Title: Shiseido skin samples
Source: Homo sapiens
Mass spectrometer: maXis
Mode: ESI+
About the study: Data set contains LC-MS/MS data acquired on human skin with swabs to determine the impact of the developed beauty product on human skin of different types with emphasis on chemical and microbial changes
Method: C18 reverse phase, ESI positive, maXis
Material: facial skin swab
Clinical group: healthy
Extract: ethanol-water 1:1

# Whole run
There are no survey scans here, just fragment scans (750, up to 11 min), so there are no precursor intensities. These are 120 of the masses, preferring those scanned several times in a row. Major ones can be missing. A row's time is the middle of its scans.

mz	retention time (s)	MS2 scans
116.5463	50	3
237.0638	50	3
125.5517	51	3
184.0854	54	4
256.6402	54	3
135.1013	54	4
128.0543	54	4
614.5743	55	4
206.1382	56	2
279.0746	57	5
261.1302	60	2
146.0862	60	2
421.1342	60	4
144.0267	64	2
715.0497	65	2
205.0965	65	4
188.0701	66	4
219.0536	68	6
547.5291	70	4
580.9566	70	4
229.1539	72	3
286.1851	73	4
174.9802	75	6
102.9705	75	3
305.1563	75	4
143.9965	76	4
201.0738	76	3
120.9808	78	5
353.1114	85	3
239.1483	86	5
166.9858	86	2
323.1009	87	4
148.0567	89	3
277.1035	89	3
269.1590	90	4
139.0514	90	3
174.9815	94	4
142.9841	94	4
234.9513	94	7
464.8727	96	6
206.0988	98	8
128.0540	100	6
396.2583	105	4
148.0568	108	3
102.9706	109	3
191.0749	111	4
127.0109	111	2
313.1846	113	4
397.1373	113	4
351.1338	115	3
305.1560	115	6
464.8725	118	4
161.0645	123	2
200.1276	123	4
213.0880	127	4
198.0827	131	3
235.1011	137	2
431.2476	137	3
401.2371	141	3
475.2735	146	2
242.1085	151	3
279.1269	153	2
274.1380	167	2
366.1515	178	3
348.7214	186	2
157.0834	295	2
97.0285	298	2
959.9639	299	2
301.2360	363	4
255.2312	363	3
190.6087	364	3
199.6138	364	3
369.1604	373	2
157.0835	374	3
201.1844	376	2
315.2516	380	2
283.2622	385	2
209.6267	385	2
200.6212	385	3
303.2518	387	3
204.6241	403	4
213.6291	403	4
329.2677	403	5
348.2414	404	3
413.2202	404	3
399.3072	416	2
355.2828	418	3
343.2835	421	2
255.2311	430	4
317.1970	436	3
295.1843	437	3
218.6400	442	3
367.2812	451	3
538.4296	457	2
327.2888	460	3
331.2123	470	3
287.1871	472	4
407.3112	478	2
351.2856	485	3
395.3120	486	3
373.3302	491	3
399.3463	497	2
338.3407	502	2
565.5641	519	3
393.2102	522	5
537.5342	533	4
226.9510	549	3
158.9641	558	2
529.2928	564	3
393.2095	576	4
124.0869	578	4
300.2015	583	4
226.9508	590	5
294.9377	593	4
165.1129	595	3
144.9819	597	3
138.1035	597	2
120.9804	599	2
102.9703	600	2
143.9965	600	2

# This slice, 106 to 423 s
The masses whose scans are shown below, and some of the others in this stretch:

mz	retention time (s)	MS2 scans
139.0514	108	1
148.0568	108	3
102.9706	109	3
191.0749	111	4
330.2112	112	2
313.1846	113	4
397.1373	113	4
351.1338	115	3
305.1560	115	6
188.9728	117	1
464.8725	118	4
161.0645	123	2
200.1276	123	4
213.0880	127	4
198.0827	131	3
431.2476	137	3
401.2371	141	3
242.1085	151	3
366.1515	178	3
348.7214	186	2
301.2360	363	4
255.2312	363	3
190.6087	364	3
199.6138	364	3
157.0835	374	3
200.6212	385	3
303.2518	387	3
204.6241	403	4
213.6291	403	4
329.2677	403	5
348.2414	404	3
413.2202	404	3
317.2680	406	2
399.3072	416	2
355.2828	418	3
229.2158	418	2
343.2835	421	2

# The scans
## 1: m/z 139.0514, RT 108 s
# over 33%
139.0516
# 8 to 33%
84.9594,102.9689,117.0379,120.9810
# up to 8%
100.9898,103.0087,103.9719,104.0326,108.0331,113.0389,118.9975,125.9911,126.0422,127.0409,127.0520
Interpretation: Reads as inorganic or metal-containing ion.

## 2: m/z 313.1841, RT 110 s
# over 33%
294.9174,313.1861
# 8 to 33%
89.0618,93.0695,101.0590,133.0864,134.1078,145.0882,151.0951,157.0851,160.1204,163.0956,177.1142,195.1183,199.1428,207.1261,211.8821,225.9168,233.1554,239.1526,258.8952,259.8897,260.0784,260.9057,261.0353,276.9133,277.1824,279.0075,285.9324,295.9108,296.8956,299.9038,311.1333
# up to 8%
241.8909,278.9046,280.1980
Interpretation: Ion formula C13H29O8+; adduct and structure open. This scan alone may not settle the call.

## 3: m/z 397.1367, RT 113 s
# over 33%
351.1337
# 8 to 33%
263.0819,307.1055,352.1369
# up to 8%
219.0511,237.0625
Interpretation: Formula candidates: C16H21N4O8+, score 0.21. Losses from the precursor: CH2O2 to 351.1337.

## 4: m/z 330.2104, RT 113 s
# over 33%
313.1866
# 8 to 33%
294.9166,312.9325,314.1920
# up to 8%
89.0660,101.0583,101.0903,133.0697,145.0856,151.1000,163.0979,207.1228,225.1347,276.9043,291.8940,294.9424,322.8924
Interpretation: Tentative composition C13H32NO8+. This ion alone may not settle the call.
Peak assignments: m/z 101.0583 C5H9O2+; m/z 163.0979 C7H15O4+; m/z 225.1347 C9H21O6+ (C4H11NO2 lost); m/z 313.1866 C13H29O8+ (NH3 lost)

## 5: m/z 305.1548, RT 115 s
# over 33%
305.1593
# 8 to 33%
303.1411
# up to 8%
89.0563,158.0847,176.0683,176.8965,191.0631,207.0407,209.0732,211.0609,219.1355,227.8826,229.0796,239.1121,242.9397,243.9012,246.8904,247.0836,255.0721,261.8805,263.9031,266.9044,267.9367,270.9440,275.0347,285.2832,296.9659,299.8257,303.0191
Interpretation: Tentative composition C12H26NaO7+. This ion alone may not settle the call.

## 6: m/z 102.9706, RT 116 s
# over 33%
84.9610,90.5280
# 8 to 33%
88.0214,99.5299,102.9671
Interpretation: Reads as inorganic or metal-containing ion. This scan alone may not settle the call.

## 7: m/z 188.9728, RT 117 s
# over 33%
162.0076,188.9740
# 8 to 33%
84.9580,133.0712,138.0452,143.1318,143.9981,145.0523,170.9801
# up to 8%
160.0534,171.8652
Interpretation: Reads as inorganic or metal-containing ion. This scan alone may not settle the call.

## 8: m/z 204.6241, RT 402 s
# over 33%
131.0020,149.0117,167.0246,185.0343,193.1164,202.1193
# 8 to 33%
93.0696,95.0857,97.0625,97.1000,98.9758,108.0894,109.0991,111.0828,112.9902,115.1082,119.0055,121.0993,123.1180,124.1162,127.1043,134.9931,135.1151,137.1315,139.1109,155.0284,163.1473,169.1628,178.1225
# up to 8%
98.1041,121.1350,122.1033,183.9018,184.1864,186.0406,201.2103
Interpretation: No confident match or formula.

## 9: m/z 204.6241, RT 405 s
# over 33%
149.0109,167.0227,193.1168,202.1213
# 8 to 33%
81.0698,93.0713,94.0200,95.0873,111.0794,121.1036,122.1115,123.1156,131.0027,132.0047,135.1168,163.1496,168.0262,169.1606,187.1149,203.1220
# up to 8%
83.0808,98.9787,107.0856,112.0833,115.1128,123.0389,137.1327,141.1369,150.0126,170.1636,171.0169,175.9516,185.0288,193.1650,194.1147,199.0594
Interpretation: Not annotated.

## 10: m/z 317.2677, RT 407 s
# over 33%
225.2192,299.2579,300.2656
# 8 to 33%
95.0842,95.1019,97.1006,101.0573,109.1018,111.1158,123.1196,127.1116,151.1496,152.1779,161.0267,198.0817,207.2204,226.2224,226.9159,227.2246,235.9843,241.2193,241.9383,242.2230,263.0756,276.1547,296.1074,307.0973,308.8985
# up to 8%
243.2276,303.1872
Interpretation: Likely the lipid MG 15:0 (C18H36O4, [M+H]+).
Peak assignments: m/z 95.0842 C7H11+; m/z 97.1006 C7H13+; m/z 109.1018 C8H13+; m/z 111.1158 C8H15+; m/z 127.1116 C8H15O+ (C10H22O3 lost); m/z 151.1496 C11H19+; m/z 225.2192 C15H29O+ (C3H8O3 lost); m/z 241.2193 C15H29O2+ (C3H8O2 lost); m/z 299.2579 C18H35O3+ (H2O lost)

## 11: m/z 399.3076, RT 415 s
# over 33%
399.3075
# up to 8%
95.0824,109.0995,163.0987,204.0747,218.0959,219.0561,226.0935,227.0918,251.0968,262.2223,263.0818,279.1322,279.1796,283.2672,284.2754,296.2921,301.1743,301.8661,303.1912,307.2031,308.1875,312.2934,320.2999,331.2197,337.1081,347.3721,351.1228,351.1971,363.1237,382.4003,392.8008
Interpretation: Ion formula C21H44NaO5+; adduct and structure open. This ion alone may not settle the call.

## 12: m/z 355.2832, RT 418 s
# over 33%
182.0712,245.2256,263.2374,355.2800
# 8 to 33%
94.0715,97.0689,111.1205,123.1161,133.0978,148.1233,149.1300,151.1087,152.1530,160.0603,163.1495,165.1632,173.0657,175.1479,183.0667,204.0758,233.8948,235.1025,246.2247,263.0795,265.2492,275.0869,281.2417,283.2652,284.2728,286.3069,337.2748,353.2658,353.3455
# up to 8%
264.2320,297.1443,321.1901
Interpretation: Losses from the precursor: H2O to 337.2748. By mass alone: 163.1495 C12H19+.

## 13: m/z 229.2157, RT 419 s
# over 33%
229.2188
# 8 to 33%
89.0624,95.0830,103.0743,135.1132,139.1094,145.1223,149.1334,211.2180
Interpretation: C14H29O2+; most likely C14H28O2 as [M+H]+. No structure assigned.

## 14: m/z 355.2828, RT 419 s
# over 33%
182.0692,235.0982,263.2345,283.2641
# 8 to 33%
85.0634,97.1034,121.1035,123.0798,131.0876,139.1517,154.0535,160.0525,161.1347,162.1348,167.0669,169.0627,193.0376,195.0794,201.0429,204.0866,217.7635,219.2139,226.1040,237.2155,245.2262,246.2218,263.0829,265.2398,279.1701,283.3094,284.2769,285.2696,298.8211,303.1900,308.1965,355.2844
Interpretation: Tentative composition C21H39O4+. This scan alone may not settle the call.

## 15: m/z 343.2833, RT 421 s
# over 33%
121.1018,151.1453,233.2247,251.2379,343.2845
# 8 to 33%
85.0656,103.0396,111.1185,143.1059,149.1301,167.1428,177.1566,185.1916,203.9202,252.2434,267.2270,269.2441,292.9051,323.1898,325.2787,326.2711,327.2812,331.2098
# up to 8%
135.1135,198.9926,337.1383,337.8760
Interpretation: A weak lead: MG 17:1, C20H38O4, [M+H]+.
Peak assignments: m/z 85.0656 C5H9O+; m/z 103.0396 C4H7O3+; m/z 111.1185 C8H15+; m/z 121.1018 C9H13+; m/z 143.1059 C8H15O2+; m/z 167.1428 C11H19O+ (C9H20O3 lost); m/z 185.1916 C12H25O+ (C8H14O3 lost); m/z 233.2247 C17H29+; m/z 251.2379 C17H31O+ (C3H8O3 lost); m/z 343.2845 C20H39O4+ (precursor)

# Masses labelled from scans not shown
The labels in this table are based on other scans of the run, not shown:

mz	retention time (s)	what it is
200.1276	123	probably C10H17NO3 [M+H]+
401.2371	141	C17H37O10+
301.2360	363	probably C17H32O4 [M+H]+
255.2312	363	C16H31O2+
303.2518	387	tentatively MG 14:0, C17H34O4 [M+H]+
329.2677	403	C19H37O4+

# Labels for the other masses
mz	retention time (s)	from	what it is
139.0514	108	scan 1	probably an inorganic or metal-containing ion
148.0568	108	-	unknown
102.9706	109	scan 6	probably an inorganic or metal-containing ion
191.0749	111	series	likely a PEG-type polymer or detergent, in a series with steps of C2H4O
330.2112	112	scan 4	tentatively C13H32NO8+
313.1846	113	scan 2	probably C13H29O8+
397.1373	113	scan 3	unknown
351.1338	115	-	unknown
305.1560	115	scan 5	tentatively C12H26NaO7+
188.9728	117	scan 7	probably an inorganic or metal-containing ion
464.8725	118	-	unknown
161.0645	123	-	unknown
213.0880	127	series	likely a PEG-type polymer or detergent, in a series with steps of C2H4O
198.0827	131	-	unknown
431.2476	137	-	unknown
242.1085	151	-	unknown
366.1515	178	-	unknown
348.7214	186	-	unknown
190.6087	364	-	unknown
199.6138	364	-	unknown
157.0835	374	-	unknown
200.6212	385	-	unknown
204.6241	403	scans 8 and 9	unknown
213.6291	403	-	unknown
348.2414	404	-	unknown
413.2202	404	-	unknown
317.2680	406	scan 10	likely MG 15:0, C18H36O4 [M+H]+
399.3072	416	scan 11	probably C21H44NaO5+
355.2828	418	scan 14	tentatively C21H39O4+
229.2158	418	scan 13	probably C14H28O2 [M+H]+
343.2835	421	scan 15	tentatively MG 17:1, C20H38O4 [M+H]+